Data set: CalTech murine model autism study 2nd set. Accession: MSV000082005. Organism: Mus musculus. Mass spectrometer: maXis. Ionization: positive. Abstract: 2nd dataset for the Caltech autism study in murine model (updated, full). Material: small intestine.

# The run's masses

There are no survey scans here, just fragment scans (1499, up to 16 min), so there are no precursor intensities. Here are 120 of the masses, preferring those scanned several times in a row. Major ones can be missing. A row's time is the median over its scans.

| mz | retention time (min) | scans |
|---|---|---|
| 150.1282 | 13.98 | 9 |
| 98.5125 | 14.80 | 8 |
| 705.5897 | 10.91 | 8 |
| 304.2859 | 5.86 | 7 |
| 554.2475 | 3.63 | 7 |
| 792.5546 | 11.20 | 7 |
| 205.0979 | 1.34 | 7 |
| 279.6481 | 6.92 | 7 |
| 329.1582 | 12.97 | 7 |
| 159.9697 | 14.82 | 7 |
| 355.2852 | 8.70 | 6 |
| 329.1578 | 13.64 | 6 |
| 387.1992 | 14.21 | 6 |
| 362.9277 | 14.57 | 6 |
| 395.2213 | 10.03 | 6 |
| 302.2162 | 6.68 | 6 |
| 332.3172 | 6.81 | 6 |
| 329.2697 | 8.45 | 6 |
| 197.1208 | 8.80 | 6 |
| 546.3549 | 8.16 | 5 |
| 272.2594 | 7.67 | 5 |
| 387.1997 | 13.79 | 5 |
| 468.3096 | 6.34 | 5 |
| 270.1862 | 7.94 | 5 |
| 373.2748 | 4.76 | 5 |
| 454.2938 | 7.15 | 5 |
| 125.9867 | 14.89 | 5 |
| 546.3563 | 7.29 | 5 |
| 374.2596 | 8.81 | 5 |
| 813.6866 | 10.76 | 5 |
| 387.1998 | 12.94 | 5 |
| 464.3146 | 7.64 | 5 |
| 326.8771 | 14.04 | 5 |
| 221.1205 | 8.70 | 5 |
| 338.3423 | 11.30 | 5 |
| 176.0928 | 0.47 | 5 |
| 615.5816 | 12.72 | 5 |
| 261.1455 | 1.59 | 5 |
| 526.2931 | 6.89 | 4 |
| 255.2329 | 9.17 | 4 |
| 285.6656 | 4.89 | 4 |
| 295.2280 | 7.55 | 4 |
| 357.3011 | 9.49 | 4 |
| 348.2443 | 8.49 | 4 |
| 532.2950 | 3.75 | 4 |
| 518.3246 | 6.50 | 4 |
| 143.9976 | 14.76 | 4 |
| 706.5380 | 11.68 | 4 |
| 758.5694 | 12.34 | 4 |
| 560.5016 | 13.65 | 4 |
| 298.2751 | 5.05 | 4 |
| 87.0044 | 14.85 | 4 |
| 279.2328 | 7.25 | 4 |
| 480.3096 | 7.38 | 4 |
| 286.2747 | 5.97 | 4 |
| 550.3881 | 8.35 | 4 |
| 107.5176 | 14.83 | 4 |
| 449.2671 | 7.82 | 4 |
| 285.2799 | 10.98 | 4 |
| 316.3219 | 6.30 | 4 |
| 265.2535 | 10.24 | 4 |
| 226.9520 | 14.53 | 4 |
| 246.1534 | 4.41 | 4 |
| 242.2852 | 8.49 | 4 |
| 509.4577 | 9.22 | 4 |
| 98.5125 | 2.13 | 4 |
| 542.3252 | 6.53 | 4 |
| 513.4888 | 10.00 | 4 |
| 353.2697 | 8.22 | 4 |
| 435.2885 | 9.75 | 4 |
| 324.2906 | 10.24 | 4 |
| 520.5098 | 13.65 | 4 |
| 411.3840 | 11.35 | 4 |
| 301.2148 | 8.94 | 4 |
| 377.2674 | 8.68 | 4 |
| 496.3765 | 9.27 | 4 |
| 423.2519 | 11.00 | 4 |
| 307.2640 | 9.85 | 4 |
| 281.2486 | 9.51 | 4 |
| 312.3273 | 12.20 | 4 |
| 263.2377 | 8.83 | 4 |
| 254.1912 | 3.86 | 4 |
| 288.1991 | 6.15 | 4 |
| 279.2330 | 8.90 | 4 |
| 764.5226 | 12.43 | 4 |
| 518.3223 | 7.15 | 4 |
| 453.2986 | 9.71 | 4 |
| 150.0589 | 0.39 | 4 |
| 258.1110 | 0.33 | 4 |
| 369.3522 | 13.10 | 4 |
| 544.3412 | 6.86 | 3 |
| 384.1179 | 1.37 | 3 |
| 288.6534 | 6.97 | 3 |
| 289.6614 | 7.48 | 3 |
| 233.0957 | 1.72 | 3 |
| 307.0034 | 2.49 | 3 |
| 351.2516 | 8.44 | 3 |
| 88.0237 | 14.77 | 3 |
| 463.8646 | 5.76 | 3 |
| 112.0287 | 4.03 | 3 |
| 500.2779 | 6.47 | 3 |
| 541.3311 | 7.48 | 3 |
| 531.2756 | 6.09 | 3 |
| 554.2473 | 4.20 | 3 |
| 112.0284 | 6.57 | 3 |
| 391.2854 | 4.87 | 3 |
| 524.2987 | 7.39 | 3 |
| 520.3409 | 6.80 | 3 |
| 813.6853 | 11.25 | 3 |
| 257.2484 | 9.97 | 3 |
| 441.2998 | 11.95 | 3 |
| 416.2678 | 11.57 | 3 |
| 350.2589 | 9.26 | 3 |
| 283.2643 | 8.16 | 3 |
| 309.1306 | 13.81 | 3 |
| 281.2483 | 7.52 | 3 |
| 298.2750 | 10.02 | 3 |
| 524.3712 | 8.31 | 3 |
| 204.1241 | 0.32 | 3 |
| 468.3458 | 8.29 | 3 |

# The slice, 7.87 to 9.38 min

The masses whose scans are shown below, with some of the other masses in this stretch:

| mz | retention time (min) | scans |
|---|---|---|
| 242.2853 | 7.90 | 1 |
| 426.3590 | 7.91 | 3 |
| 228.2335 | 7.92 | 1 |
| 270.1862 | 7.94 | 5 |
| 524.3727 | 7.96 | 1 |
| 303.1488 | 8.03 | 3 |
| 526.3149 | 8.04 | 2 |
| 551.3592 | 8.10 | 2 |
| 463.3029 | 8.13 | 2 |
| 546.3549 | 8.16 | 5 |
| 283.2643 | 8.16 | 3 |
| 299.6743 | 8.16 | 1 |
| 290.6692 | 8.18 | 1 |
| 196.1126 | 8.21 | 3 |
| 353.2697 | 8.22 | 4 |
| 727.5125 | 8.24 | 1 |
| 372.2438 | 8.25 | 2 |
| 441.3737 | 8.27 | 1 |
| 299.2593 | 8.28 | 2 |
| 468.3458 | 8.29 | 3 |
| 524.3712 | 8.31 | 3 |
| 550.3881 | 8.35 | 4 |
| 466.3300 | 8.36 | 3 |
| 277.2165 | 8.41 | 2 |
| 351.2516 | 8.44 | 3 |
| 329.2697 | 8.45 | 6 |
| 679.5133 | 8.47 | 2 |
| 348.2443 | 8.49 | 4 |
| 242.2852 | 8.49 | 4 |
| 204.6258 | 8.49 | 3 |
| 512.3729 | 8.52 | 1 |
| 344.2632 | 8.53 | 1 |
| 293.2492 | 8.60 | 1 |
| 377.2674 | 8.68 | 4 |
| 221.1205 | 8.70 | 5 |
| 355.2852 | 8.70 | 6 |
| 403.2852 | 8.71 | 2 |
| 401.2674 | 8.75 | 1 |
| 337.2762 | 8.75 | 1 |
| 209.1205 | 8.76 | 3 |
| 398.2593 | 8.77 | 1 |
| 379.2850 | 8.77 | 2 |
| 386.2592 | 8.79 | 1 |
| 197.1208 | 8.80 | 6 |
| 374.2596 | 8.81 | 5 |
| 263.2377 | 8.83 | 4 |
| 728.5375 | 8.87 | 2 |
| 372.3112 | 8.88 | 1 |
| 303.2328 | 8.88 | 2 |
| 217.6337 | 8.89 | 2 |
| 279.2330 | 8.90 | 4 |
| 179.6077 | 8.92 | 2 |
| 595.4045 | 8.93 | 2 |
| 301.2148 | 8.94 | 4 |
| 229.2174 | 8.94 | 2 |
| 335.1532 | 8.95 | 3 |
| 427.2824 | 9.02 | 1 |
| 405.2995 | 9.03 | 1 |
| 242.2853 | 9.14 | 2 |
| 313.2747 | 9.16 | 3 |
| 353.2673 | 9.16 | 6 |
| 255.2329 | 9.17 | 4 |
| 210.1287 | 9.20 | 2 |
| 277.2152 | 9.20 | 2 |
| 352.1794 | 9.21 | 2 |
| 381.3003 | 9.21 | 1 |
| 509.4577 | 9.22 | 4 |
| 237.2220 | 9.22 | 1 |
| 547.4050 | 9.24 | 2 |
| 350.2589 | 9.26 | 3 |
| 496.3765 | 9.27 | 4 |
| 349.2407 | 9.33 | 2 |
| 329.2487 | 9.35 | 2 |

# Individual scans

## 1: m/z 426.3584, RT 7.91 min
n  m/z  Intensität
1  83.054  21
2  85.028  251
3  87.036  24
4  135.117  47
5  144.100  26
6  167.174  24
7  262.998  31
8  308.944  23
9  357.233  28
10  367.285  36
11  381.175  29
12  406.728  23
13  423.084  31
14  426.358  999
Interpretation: The ion is C25H48NO4+. Confidence 0.97. Class: Fatty Acyls.
Annotated peaks:
  426.358: C25H48NO4+ precursor
  367.285: C22H39O4+ (loss of C3H9N)
  135.117: C10H15+
  85.028: C4H5O2+

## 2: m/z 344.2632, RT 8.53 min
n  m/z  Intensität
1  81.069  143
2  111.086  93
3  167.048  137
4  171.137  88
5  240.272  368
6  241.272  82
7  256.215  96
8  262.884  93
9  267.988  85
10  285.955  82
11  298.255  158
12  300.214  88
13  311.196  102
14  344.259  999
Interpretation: No confident formula. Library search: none.

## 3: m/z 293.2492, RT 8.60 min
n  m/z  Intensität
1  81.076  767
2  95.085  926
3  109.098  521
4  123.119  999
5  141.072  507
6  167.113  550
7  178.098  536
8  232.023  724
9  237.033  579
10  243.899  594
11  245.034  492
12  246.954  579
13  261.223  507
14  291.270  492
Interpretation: Precursor loses CH4O to 261.223. No confident formula. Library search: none.

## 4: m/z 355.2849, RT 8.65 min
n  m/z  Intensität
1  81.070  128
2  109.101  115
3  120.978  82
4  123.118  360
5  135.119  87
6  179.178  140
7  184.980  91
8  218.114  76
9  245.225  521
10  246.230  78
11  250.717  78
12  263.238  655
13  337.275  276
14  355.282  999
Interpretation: Precursor loses H2O to 337.275. Low-mass fragments fit 123.118 C9H15+, 109.101 C8H13+, 81.070 C6H9+. No confident formula. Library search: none.

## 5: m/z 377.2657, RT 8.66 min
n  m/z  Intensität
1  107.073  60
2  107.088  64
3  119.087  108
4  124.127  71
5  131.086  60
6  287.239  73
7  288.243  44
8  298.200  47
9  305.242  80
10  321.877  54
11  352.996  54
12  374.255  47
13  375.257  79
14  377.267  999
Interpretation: The ion is C21H38NaO4+. Another ion of the same compound would help confirm this.

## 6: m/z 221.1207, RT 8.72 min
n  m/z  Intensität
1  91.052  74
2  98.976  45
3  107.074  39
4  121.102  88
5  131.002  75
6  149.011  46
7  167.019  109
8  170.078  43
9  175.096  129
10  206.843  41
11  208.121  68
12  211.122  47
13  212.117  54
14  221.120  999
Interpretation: No confident formula. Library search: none.

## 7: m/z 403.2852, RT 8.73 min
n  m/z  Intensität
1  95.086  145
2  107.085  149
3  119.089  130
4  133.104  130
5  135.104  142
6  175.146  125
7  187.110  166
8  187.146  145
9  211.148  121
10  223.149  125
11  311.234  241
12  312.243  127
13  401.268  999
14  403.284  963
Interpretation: Tentative composition C25H39O4+.

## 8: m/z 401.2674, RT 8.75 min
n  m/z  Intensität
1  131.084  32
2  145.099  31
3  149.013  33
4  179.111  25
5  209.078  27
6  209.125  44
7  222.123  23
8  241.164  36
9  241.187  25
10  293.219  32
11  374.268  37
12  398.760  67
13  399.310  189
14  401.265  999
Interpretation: The ion is C23H38NaO4+. Another ion of the same compound would help confirm this.

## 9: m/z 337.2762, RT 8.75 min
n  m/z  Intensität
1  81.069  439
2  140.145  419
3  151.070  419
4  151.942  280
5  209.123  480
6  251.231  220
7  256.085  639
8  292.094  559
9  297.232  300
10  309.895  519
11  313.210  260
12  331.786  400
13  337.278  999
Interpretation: Tentative composition C21H37O3+. This scan alone may not settle the call.

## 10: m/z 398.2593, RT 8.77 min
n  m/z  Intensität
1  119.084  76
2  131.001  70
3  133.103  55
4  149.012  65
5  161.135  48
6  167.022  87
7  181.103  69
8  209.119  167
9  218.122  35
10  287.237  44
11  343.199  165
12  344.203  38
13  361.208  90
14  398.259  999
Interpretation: No confident formula. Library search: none.

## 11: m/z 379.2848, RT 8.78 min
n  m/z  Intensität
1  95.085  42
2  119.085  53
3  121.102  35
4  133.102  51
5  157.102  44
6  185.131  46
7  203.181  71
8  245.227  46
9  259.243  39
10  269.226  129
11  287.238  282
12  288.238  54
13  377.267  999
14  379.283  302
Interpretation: Tentative composition C23H39O4+. This scan alone may not settle the call.

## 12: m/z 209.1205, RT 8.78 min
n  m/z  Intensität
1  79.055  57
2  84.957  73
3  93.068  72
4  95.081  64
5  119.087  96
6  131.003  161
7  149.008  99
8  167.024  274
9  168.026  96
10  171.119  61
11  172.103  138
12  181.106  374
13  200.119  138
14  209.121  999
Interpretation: No confident formula. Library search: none.

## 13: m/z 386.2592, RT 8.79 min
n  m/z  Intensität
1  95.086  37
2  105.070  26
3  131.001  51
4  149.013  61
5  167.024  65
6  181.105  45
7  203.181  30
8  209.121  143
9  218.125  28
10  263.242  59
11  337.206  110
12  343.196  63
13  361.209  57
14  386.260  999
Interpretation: Low-mass fragments fit 105.070 C8H9+, 95.086 C7H11+. No confident formula. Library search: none.

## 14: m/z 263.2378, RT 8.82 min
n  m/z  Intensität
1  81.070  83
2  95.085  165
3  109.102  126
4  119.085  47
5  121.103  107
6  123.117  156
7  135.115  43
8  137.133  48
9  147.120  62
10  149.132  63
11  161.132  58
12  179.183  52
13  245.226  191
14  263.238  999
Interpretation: The ion is C18H31O+. This scan alone may not settle the call. Confidence 0.98.
Annotated peaks:
  263.238: C18H31O+ precursor
  161.132: C12H17+ (loss of C6H14O)
  149.132: C11H17+ (loss of C7H14O)
  137.133: C10H17+ (loss of C8H14O)
  123.117: C9H15+ (loss of C9H16O)
  119.085: C9H11+ (loss of C9H20O)
  109.102: C8H13+ (loss of C10H18O)
  95.085: C7H11+ (loss of C11H20O)
  81.070: C6H9+ (loss of C12H22O)

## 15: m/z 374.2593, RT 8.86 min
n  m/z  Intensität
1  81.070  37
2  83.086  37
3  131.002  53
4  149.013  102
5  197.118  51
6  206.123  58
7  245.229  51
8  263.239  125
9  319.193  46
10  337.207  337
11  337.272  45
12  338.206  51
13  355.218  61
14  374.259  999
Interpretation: Low-mass fragments fit 83.086 C6H11+, 81.070 C6H9+. No confident formula. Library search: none.

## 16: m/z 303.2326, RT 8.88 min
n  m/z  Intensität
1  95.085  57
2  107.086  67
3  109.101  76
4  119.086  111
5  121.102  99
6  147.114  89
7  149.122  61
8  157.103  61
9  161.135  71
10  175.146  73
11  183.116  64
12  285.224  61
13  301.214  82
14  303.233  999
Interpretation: The ion is C20H31O2+.

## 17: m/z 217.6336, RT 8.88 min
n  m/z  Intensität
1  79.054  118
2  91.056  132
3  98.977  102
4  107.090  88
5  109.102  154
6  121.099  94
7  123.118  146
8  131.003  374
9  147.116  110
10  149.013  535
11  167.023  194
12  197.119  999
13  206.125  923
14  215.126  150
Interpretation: No confident formula. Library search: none.

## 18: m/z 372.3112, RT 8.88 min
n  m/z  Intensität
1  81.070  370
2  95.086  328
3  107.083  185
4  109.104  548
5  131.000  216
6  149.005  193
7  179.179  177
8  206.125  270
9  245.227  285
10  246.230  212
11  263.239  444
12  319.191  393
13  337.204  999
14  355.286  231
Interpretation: Tentative composition C21H42NO4+. Some main peaks are unassigned, so the spectrum may be mixed.

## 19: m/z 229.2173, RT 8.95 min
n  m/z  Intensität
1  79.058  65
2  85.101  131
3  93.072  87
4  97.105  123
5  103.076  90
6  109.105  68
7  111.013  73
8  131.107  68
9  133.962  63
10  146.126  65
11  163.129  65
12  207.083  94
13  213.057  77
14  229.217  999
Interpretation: Tentative composition C14H29O2+.

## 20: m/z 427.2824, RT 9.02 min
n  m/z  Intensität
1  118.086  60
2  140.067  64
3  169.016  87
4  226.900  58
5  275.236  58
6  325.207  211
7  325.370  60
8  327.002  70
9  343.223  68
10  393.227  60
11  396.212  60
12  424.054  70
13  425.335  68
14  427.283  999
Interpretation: The ion is C25H40NaO4+. Another ion of the same compound would help confirm this.

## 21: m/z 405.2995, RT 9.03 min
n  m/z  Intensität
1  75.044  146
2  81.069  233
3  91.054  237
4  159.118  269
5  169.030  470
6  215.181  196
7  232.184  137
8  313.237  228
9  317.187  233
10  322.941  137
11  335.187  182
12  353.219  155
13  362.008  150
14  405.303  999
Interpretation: Tentative composition C25H41O4+. This scan alone may not settle the call.

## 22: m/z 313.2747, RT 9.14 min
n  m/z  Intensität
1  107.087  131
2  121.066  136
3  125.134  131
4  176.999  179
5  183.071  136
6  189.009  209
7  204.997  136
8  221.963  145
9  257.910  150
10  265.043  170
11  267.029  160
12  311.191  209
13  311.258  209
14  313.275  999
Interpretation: Tentative composition C19H37O3+. Some main peaks are unassigned, so the spectrum may be mixed.

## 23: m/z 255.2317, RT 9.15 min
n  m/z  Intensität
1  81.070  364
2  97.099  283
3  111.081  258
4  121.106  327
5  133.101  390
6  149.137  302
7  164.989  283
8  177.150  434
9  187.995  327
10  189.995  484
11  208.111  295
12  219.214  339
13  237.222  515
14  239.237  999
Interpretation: Tentative composition C16H31O2+.

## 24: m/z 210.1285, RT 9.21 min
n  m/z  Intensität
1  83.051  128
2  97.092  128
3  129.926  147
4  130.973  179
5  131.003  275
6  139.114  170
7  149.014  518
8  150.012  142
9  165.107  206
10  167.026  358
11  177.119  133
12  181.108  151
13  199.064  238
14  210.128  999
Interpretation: Precursor loses CH3NO to 165.107. No confident formula. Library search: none.

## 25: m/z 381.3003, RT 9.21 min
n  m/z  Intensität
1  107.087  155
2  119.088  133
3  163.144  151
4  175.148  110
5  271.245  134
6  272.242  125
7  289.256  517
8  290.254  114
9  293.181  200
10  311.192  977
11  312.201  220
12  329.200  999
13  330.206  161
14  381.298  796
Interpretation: Low-mass fragments fit 163.144 C7H19N2O2+. No confident formula. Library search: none.

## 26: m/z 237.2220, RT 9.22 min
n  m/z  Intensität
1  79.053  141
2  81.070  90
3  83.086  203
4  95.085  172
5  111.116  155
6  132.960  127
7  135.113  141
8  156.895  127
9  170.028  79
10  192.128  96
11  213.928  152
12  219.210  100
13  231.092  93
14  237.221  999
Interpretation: Ion C16H29O+, likely [M+H]+ of C16H28O; structure open.

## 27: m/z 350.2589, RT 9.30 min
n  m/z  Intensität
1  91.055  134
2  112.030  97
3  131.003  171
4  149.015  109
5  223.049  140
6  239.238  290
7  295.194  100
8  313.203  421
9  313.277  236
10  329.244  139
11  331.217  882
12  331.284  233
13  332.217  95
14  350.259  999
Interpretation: No confident formula. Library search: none.

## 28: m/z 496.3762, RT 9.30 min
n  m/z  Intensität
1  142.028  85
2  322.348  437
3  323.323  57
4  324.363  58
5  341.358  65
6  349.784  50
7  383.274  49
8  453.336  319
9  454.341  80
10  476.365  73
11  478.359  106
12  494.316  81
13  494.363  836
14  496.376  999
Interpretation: The ion is C25H55NO6P+. This scan alone may not settle the call.

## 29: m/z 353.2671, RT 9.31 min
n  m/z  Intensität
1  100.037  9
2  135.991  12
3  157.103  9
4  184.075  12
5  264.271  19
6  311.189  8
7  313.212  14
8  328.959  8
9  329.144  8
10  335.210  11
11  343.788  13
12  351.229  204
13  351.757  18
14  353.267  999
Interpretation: The ion is C19H38NaO4+. Another ion of the same compound would help confirm this.

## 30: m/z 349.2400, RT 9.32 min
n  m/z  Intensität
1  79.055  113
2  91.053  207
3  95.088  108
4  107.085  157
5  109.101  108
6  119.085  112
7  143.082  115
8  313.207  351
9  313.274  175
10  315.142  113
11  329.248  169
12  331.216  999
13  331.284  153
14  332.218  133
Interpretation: Low-mass fragments fit 109.101 C8H13+, 107.085 C8H11+, 79.055 C6H7+. No confident formula. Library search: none.

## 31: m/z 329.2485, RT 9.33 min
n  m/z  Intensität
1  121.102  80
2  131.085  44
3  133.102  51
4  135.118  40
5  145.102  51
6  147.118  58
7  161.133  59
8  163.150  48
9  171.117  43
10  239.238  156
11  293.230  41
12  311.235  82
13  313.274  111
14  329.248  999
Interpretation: The ion is C22H33O2+. Confidence 1.00.
Annotated peaks:
  329.248: C22H33O2+ precursor
  171.117: C13H15+ (loss of C9H18O2)
  161.133: C12H17+ (loss of C10H16O2)
  147.118: C11H15+ (loss of C11H18O2)
  145.102: C11H13+ (loss of C11H20O2)
  135.118: C10H15+ (loss of C12H18O2)
  133.102: C10H13+ (loss of C12H20O2)
  121.102: C9H13+

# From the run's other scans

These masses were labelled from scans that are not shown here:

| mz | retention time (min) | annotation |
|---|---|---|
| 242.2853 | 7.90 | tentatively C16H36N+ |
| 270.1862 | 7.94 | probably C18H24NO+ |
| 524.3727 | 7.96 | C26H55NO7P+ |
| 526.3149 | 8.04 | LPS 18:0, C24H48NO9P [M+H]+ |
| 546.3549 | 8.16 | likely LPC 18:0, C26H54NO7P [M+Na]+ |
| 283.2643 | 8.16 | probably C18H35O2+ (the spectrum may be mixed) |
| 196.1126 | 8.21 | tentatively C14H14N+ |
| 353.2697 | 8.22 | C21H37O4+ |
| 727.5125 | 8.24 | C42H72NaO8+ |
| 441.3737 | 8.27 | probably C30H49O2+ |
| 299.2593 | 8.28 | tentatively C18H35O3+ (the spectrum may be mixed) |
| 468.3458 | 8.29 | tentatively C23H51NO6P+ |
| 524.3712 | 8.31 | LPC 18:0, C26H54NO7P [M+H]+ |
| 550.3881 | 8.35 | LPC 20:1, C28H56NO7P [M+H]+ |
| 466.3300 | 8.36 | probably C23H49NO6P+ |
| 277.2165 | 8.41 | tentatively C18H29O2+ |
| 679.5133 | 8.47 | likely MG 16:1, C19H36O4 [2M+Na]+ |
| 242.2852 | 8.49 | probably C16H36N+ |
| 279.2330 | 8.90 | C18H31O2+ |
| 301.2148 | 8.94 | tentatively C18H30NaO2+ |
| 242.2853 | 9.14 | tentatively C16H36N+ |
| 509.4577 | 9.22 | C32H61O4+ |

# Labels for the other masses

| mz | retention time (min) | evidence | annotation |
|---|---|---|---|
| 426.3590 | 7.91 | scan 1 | C25H48NO4+ |
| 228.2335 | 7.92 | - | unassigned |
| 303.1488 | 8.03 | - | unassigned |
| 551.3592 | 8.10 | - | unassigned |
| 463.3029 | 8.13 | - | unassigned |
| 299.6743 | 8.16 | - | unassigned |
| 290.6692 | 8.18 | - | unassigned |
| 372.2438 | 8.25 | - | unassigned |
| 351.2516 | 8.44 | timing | probably [M+Na]+ of the molecule that gives 679.5133 (likely MG 16:1) |
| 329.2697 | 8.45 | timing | probably [M+H]+ of the molecule that gives 679.5133 (likely MG 16:1) |
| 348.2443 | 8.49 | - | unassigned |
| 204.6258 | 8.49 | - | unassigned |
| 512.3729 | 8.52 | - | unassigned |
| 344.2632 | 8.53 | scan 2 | unassigned |
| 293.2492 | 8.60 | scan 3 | unassigned |
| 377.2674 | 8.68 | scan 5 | probably C21H38NaO4+ |
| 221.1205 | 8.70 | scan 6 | unassigned |
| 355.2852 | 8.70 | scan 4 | unassigned |
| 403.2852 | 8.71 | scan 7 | tentatively C25H39O4+ |
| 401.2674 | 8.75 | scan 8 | probably C23H38NaO4+ |
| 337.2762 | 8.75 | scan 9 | tentatively C21H37O3+ |
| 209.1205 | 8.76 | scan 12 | unassigned |
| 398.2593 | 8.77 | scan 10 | unassigned |
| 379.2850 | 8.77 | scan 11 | tentatively C23H39O4+ |
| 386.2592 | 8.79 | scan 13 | unassigned |
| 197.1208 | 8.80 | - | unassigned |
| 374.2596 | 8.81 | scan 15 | unassigned |
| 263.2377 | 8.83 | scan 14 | probably C18H31O+ |
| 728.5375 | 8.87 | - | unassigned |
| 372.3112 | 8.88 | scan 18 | tentatively C21H42NO4+ (the spectrum may be mixed) |
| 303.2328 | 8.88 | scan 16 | probably C20H31O2+ |
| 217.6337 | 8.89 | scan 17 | unassigned |
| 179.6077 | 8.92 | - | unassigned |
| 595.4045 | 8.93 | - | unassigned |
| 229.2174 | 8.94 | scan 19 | tentatively C14H29O2+ |
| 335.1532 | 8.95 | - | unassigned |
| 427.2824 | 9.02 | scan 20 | probably C25H40NaO4+ |
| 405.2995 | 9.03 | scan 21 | tentatively C25H41O4+ |
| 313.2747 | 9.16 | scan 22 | tentatively C19H37O3+ (the spectrum may be mixed) |
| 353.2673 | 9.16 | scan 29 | probably C19H38NaO4+ |
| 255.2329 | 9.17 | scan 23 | tentatively C16H31O2+ |
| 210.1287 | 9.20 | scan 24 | unassigned |
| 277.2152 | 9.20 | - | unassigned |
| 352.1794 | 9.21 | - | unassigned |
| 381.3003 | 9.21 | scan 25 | unassigned |
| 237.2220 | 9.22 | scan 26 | probably C16H28O [M+H]+ |
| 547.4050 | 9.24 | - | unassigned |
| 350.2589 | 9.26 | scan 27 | unassigned |
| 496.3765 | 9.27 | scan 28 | probably C25H55NO6P+ |
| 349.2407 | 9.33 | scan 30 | unassigned |
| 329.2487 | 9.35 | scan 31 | C22H33O2+ |

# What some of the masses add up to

- At 8.47 min, 3 masses probably come from one molecule, likely MG 16:1 (C19H36O4): 679.5133 [2M+Na]+, 329.2697 [M+H]+ and 351.2516 [M+Na]+.